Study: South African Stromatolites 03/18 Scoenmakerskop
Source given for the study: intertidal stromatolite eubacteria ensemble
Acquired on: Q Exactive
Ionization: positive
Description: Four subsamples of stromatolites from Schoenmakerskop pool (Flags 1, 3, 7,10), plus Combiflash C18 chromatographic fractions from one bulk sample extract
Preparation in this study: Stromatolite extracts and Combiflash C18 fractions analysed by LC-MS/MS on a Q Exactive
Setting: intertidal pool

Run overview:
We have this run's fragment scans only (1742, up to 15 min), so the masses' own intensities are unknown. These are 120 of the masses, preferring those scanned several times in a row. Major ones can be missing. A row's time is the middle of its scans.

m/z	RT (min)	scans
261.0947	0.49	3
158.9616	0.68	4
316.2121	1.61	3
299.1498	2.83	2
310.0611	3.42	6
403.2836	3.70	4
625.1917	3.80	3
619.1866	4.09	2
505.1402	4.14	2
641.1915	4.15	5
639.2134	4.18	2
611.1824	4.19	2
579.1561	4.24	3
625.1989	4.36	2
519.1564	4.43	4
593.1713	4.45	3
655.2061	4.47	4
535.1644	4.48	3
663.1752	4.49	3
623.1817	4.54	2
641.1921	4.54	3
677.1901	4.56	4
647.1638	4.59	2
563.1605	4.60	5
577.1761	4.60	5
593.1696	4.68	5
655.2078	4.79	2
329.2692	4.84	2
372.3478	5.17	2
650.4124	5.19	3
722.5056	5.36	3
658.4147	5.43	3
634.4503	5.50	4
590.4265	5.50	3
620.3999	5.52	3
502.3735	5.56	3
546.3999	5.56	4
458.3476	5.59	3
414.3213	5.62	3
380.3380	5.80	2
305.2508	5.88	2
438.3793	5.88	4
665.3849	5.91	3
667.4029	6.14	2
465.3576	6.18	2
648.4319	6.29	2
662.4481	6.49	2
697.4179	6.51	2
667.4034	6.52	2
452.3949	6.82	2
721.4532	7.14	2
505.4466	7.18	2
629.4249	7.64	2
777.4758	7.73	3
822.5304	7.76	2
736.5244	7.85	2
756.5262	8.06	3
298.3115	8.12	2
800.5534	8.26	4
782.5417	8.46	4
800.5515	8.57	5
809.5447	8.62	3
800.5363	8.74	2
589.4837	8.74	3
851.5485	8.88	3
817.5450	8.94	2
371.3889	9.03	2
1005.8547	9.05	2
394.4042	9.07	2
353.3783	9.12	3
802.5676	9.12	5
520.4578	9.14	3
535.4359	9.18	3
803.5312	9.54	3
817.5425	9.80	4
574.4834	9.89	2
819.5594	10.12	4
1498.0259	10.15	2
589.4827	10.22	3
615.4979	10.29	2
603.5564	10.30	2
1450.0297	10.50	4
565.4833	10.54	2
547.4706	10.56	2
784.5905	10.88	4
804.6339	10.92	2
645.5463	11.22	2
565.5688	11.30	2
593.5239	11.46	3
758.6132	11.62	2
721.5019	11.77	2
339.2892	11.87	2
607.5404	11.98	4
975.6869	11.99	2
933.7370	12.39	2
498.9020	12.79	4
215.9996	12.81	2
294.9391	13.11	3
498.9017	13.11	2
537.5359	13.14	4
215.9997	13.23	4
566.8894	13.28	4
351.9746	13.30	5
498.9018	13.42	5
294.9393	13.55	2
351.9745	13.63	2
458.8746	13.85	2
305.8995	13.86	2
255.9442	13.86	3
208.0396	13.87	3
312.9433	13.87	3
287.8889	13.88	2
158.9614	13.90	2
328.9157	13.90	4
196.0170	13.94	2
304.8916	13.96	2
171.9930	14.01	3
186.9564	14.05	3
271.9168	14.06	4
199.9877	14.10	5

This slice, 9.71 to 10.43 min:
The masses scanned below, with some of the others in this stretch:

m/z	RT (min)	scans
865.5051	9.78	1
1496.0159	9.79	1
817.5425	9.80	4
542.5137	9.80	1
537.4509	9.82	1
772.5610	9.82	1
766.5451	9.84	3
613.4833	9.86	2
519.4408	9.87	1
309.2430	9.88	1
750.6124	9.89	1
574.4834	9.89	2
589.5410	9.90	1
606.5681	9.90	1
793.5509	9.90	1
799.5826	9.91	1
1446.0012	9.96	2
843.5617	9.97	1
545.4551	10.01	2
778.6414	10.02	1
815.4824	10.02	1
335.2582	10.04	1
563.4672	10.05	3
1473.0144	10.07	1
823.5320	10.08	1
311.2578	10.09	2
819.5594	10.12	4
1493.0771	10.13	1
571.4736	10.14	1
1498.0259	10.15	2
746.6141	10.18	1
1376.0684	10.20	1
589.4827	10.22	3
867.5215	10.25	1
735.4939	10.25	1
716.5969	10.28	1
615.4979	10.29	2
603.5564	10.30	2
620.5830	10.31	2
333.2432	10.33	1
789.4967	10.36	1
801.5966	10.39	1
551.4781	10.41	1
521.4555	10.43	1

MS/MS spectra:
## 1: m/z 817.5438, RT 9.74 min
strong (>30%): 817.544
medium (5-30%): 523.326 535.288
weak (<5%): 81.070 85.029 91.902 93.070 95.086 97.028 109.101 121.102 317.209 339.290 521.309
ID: By mass alone: 121.102 C9H13+, 109.101 C8H13+, 97.028 C5H5O2+, 95.086 C7H11+, 93.070 C7H9+, 85.029 C4H5O2+, 81.070 C6H9+.

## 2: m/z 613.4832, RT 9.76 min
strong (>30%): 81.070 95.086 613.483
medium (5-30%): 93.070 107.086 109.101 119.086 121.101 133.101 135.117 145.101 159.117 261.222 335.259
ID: C39H65O5+; most likely C39H64O5 as [M+H]+. No structure assigned.
Peak formulas, by exact mass:
  m/z 613.483 C39H65O5+ (precursor)
  m/z 335.259 C21H35O3+
  m/z 261.222 C18H29O+
  m/z 159.117 C12H15+
  m/z 145.101 C11H13+
  m/z 135.117 C10H15+
  m/z 133.101 C10H13+
  m/z 121.101 C9H13+
  m/z 119.086 C9H11+
  m/z 109.101 C8H13+
  m/z 107.086 C8H11+
  m/z 95.086 C7H11+
  m/z 93.070 C7H9+
  m/z 81.070 C6H9+

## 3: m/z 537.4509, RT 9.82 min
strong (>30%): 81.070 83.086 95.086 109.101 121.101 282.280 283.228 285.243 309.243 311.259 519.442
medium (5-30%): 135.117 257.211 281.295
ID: Ion formula C33H61O5+; adduct and structure open.
Peak formulas, by exact mass:
  m/z 519.442 C33H59O4+ (H2O lost)
  m/z 311.259 C19H35O3+
  m/z 309.243 C19H33O3+
  m/z 285.243 C17H33O3+
  m/z 283.228 C17H31O3+
  m/z 257.211 C15H29O3+
  m/z 135.117 C10H15+
  m/z 121.101 C9H13+
  m/z 109.101 C8H13+
  m/z 95.086 C7H11+
  m/z 83.086 C6H11+
  m/z 81.070 C6H9+

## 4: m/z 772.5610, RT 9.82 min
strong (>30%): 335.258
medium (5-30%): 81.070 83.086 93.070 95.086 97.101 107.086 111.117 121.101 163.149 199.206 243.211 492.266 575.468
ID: By mass alone: 163.149 C12H19+, 121.101 C9H13+, 111.117 C8H15+, 107.086 C8H11+, 97.101 C7H13+, 95.086 C7H11+, 93.070 C7H9+, 83.086 C6H11+, 81.070 C6H9+.

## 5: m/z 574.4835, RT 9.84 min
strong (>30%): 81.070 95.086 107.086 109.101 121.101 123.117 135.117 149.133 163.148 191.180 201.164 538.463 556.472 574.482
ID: C36H64NO4+; most likely C36H63NO4 as [M+H]+. No structure assigned.
Peak formulas, by exact mass:
  m/z 574.482 C36H64NO4+ (precursor)
  m/z 556.472 C36H62NO3+ (H2O lost)
  m/z 538.463 C36H60NO2+ (2 H2O lost)
  m/z 201.164 C15H21+
  m/z 191.180 C14H23+
  m/z 163.148 C12H19+
  m/z 149.133 C11H17+
  m/z 135.117 C10H15+
  m/z 123.117 C9H15+
  m/z 121.101 C9H13+
  m/z 109.101 C8H13+
  m/z 107.086 C8H11+
  m/z 95.086 C7H11+
  m/z 81.070 C6H9+

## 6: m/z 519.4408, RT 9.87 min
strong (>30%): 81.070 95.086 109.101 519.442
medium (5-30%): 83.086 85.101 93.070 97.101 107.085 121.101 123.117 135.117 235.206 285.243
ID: Ion formula C33H59O4+; adduct and structure open.
Peak formulas, by exact mass:
  m/z 519.442 C33H59O4+ (precursor)
  m/z 285.243 C17H33O3+
  m/z 235.206 C16H27O+
  m/z 135.117 C10H15+
  m/z 123.117 C9H15+
  m/z 121.101 C9H13+
  m/z 109.101 C8H13+
  m/z 107.085 C8H11+
  m/z 97.101 C7H13+
  m/z 95.086 C7H11+
  m/z 93.070 C7H9+
  m/z 85.101 C6H13+
  m/z 83.086 C6H11+
  m/z 81.070 C6H9+

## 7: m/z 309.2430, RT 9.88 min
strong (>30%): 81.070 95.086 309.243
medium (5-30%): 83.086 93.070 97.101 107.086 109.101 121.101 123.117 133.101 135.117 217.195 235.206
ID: Ion formula C19H33O3+; adduct and structure open.
Peak formulas, by exact mass:
  m/z 309.243 C19H33O3+ (precursor)
  m/z 235.206 C16H27O+ (C3H6O2 lost)
  m/z 217.195 C16H25+ (C3H8O3 lost)
  m/z 135.117 C10H15+
  m/z 133.101 C10H13+
  m/z 123.117 C9H15+
  m/z 121.101 C9H13+
  m/z 109.101 C8H13+
  m/z 107.086 C8H11+
  m/z 97.101 C7H13+
  m/z 95.086 C7H11+
  m/z 93.070 C7H9+
  m/z 83.086 C6H11+
  m/z 81.070 C6H9+

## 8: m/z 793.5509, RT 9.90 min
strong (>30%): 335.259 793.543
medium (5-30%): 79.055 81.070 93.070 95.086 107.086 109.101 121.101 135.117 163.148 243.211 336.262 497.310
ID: By mass alone: 163.148 C12H19+, 135.117 C10H15+, 121.101 C9H13+, 109.101 C8H13+, 107.086 C8H11+, 95.086 C7H11+, 93.070 C7H9+, 81.070 C6H9+, 79.055 C6H7+.

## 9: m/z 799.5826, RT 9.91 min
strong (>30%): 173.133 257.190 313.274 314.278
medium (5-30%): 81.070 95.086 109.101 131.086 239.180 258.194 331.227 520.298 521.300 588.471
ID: By mass alone: 173.133 C13H17+, 131.086 C10H11+, 109.101 C8H13+, 95.086 C7H11+, 81.070 C6H9+.

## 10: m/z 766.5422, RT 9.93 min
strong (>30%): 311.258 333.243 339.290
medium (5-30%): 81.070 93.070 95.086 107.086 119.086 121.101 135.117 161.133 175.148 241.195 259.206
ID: By mass alone: 161.133 C12H17+, 135.117 C10H15+, 121.101 C9H13+, 119.086 C9H11+, 107.086 C8H11+, 95.086 C7H11+, 93.070 C7H9+, 81.070 C6H9+. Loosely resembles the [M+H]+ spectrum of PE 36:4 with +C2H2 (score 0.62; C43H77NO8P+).

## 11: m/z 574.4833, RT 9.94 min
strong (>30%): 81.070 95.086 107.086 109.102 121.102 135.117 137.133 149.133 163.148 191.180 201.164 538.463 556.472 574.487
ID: C36H64NO4+; most likely C36H63NO4 as [M+H]+. No structure assigned.
Peak formulas, by exact mass:
  m/z 574.487 C36H64NO4+ (precursor)
  m/z 556.472 C36H62NO3+ (H2O lost)
  m/z 538.463 C36H60NO2+ (2 H2O lost)
  m/z 201.164 C15H21+
  m/z 191.180 C14H23+
  m/z 163.148 C12H19+
  m/z 149.133 C11H17+
  m/z 137.133 C10H17+
  m/z 135.117 C10H15+
  m/z 121.102 C9H13+
  m/z 109.102 C8H13+
  m/z 107.086 C8H11+
  m/z 95.086 C7H11+
  m/z 81.070 C6H9+

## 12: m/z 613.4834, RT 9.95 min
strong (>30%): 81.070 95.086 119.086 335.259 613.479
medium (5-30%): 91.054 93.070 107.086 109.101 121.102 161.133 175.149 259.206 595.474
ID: C39H64O5, [M+H]+: DG 18:3_18:3 or an isomer (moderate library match).
Peak formulas, by exact mass:
  m/z 613.479 C39H65O5+ (precursor)
  m/z 259.206 C18H27O+
  m/z 175.149 C13H19+
  m/z 161.133 C12H17+
  m/z 121.102 C9H13+
  m/z 119.086 C9H11+
  m/z 109.101 C8H13+
  m/z 107.086 C8H11+
  m/z 95.086 C7H11+
  m/z 93.070 C7H9+
  m/z 91.054 C7H7+
  m/z 81.070 C6H9+

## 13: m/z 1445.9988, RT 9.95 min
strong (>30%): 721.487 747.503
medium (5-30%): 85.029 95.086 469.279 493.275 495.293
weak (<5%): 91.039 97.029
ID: By mass alone: 95.086 C7H11+, 85.029 C4H5O2+.

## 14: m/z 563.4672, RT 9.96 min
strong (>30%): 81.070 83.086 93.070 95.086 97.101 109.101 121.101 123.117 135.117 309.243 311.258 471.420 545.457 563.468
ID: Ion formula C35H63O5+; adduct and structure open.
Peak formulas, by exact mass:
  m/z 563.468 C35H63O5+ (precursor)
  m/z 545.457 C35H61O4+ (H2O lost)
  m/z 471.420 C32H55O2+ (C3H8O3 lost)
  m/z 311.258 C19H35O3+
  m/z 309.243 C19H33O3+
  m/z 135.117 C10H15+
  m/z 123.117 C9H15+
  m/z 121.101 C9H13+
  m/z 109.101 C8H13+
  m/z 97.101 C7H13+
  m/z 95.086 C7H11+
  m/z 93.070 C7H9+
  m/z 83.086 C6H11+
  m/z 81.070 C6H9+

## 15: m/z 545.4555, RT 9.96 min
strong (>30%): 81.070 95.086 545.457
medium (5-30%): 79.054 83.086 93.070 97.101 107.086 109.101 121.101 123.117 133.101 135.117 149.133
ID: Tentative composition C35H61O4+.
Peak formulas, by exact mass:
  m/z 545.457 C35H61O4+ (precursor)
  m/z 149.133 C11H17+
  m/z 135.117 C10H15+
  m/z 133.101 C10H13+
  m/z 123.117 C9H15+
  m/z 121.101 C9H13+
  m/z 109.101 C8H13+
  m/z 107.086 C8H11+
  m/z 97.101 C7H13+
  m/z 95.086 C7H11+
  m/z 93.070 C7H9+
  m/z 83.086 C6H11+
  m/z 81.070 C6H9+
  m/z 79.054 C6H7+

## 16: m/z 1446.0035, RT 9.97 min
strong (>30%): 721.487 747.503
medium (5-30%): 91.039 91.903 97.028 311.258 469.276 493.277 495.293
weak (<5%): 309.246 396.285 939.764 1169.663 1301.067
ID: By mass alone: 97.028 C5H5O2+, 91.039 C3H7O3+.

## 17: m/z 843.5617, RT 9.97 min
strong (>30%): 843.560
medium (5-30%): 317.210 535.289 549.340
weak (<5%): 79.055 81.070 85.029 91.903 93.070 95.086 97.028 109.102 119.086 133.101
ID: By mass alone: 133.101 C10H13+, 119.086 C9H11+, 109.102 C8H13+, 97.028 C5H5O2+, 95.086 C7H11+, 93.070 C7H9+, 85.029 C4H5O2+, 81.070 C6H9+, 79.055 C6H7+.

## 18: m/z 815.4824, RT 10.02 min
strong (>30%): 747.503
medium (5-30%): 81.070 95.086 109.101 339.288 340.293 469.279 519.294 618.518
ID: By mass alone: 109.101 C8H13+, 95.086 C7H11+, 81.070 C6H9+.

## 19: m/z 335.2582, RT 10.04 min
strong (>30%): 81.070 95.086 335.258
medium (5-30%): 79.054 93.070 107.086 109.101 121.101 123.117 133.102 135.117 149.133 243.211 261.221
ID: Ion formula C21H35O3+; adduct and structure open.
Peak formulas, by exact mass:
  m/z 335.258 C21H35O3+ (precursor)
  m/z 261.221 C18H29O+ (C3H6O2 lost)
  m/z 243.211 C18H27+ (C3H8O3 lost)
  m/z 149.133 C11H17+
  m/z 135.117 C10H15+
  m/z 133.102 C10H13+
  m/z 123.117 C9H15+
  m/z 121.101 C9H13+
  m/z 109.101 C8H13+
  m/z 107.086 C8H11+
  m/z 95.086 C7H11+
  m/z 93.070 C7H9+
  m/z 81.070 C6H9+
  m/z 79.054 C6H7+

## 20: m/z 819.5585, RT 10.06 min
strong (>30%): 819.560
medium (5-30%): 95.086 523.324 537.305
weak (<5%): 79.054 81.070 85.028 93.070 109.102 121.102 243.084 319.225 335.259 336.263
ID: By mass alone: 121.102 C9H13+, 109.102 C8H13+, 95.086 C7H11+, 93.070 C7H9+, 85.028 C4H5O2+, 81.070 C6H9+, 79.054 C6H7+.

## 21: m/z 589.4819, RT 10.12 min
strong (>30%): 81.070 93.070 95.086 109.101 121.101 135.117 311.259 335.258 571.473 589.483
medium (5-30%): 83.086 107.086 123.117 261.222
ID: Ion formula C37H65O5+; adduct and structure open. Class: Glycerolipids.
Peak formulas, by exact mass:
  m/z 589.483 C37H65O5+ (precursor)
  m/z 571.473 C37H63O4+ (H2O lost)
  m/z 335.258 C21H35O3+
  m/z 311.259 C19H35O3+
  m/z 261.222 C18H29O+
  m/z 135.117 C10H15+
  m/z 123.117 C9H15+
  m/z 121.101 C9H13+
  m/z 109.101 C8H13+
  m/z 107.086 C8H11+
  m/z 95.086 C7H11+
  m/z 93.070 C7H9+
  m/z 83.086 C6H11+
  m/z 81.070 C6H9+

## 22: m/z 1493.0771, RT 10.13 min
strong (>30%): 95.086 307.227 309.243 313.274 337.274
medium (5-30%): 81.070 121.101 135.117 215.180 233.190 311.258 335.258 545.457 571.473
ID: By mass alone: 135.117 C10H15+, 121.101 C9H13+, 95.086 C7H11+, 81.070 C6H9+.

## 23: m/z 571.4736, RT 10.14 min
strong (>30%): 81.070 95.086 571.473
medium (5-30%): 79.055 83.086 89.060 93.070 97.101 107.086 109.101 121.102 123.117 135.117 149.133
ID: Tentative composition C37H63O4+.
Peak formulas, by exact mass:
  m/z 571.473 C37H63O4+ (precursor)
  m/z 149.133 C11H17+
  m/z 135.117 C10H15+
  m/z 123.117 C9H15+
  m/z 121.102 C9H13+
  m/z 109.101 C8H13+
  m/z 107.086 C8H11+
  m/z 97.101 C7H13+
  m/z 95.086 C7H11+
  m/z 93.070 C7H9+
  m/z 83.086 C6H11+
  m/z 81.070 C6H9+
  m/z 79.055 C6H7+

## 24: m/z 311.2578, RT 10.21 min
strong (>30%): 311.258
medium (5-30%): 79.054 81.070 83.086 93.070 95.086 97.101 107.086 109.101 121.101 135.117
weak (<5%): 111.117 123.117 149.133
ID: Ion formula C19H35O3+; adduct and structure open.
Peak formulas, by exact mass:
  m/z 311.258 C19H35O3+ (precursor)
  m/z 149.133 C11H17+
  m/z 135.117 C10H15+
  m/z 123.117 C9H15+
  m/z 121.101 C9H13+
  m/z 111.117 C8H15+
  m/z 109.101 C8H13+
  m/z 107.086 C8H11+
  m/z 97.101 C7H13+
  m/z 95.086 C7H11+
  m/z 93.070 C7H9+
  m/z 83.086 C6H11+
  m/z 81.070 C6H9+
  m/z 79.054 C6H7+

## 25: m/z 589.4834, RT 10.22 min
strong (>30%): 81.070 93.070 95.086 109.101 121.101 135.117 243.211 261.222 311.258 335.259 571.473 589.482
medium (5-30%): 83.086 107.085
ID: Ion formula C37H65O5+; adduct and structure open.
Peak formulas, by exact mass:
  m/z 589.482 C37H65O5+ (precursor)
  m/z 571.473 C37H63O4+ (H2O lost)
  m/z 335.259 C21H35O3+
  m/z 311.258 C19H35O3+
  m/z 261.222 C18H29O+
  m/z 243.211 C18H27+
  m/z 135.117 C10H15+
  m/z 121.101 C9H13+
  m/z 109.101 C8H13+
  m/z 107.085 C8H11+
  m/z 95.086 C7H11+
  m/z 93.070 C7H9+
  m/z 83.086 C6H11+
  m/z 81.070 C6H9+

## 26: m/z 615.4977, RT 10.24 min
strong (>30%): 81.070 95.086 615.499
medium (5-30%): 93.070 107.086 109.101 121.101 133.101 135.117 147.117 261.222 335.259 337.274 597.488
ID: Ion formula C39H67O5+; adduct and structure open.
Peak formulas, by exact mass:
  m/z 615.499 C39H67O5+ (precursor)
  m/z 597.488 C39H65O4+ (H2O lost)
  m/z 337.274 C21H37O3+
  m/z 335.259 C21H35O3+
  m/z 261.222 C18H29O+
  m/z 147.117 C11H15+
  m/z 135.117 C10H15+
  m/z 133.101 C10H13+
  m/z 121.101 C9H13+
  m/z 109.101 C8H13+
  m/z 107.086 C8H11+
  m/z 95.086 C7H11+
  m/z 93.070 C7H9+
  m/z 81.070 C6H9+

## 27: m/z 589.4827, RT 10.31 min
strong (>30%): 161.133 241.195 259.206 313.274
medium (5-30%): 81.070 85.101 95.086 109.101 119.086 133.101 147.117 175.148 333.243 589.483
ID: C37H65O5+; most likely C37H64O5 as [M+H]+. No structure assigned.
Peak formulas, by exact mass:
  m/z 589.483 C37H65O5+ (precursor)
  m/z 333.243 C21H33O3+
  m/z 313.274 C19H37O3+
  m/z 259.206 C18H27O+
  m/z 241.195 C18H25+
  m/z 175.148 C13H19+
  m/z 161.133 C12H17+
  m/z 147.117 C11H15+
  m/z 133.101 C10H13+
  m/z 119.086 C9H11+
  m/z 109.101 C8H13+
  m/z 95.086 C7H11+
  m/z 85.101 C6H13+
  m/z 81.070 C6H9+

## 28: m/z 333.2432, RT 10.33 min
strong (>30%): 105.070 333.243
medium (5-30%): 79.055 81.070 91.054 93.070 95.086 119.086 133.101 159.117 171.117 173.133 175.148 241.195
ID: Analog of *OCC1CO1 with * = one 20:4 acyl chain; mass difference -28.0313, -C2H4. Likely C21H32O3, observed as [M+H]+. Suggests C2H4 fewer (chain two carbons shorter). The link is tentative.
Peak formulas, by exact mass:
  m/z 333.243 C21H33O3+ (precursor)
  m/z 241.195 C18H25+ (C3H8O3 lost)
  m/z 175.148 C13H19+
  m/z 171.117 C13H15+
  m/z 159.117 C12H15+
  m/z 133.101 C10H13+
  m/z 119.086 C9H11+
  m/z 105.070 C8H9+
  m/z 95.086 C7H11+
  m/z 93.070 C7H9+
  m/z 91.054 C7H7+
  m/z 81.070 C6H9+
  m/z 79.055 C6H7+

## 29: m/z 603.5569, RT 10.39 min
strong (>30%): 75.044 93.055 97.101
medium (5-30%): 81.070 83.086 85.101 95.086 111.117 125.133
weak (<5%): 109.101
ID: Formula candidates: C36H75O6+ 0.72. The first would be C36H74O6 as [M+H]+. Assuming C36H75O6+: fragment formulas: 125.133 C9H17+, 111.117 C8H15+, 109.101 C8H13+, 97.101 C7H13+, 95.086 C7H11+, 93.055 C3H9O3+, 85.101 C6H13+, 83.086 C6H11+, 81.070 C6H9+, 75.044 C3H7O2+.

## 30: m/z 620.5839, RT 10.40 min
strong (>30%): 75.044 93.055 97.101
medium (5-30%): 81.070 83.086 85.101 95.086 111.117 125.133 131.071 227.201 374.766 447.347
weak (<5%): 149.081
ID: By mass alone: 131.071 C6H11O3+, 125.133 C9H17+, 111.117 C8H15+, 97.101 C7H13+, 95.086 C7H11+, 93.055 C3H9O3+, 85.101 C6H13+, 83.086 C6H11+, 81.070 C6H9+, 75.044 C3H7O2+.

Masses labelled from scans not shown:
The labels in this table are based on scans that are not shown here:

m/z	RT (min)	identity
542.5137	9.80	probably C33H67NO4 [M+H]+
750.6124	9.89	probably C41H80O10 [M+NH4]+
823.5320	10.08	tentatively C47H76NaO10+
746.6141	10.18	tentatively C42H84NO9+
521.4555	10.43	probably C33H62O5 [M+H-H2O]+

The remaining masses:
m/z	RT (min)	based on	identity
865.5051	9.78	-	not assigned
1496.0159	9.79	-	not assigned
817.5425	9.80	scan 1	not assigned
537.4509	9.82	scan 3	C33H61O5+
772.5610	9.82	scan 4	not assigned
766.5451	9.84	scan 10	not assigned
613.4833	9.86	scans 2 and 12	tentatively DG 18:3_18:3 or an isomer, C39H64O5 [M+H]+
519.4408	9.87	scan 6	C33H59O4+
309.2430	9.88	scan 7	C19H33O3+
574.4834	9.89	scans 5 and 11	probably C36H63NO4 [M+H]+
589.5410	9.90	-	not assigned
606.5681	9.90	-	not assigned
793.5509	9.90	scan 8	not assigned
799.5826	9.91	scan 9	not assigned
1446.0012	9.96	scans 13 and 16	not assigned
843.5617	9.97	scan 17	not assigned
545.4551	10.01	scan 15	tentatively C35H61O4+
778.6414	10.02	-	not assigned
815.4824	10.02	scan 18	not assigned
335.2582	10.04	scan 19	C21H35O3+
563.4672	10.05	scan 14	C35H63O5+
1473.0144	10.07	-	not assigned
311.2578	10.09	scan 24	C19H35O3+
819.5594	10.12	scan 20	not assigned
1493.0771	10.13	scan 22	not assigned
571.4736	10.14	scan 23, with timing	probably [M+H-H2O]+ of the molecule that gives 589.4827 (C37H64O5)
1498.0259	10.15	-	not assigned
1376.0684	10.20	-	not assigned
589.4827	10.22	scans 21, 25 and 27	probably C37H64O5 [M+H]+
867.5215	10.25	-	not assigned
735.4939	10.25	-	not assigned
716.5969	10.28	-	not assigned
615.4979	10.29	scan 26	C39H67O5+
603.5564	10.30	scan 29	not assigned
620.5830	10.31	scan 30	not assigned
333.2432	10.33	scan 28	probably C21H32O3 [M+H]+
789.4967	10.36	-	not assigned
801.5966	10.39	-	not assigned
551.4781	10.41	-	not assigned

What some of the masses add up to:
- At 10.22 min, 2 masses probably come from one molecule, C37H64O5: 589.4827 [M+H]+ and 571.4736 [M+H-H2O]+.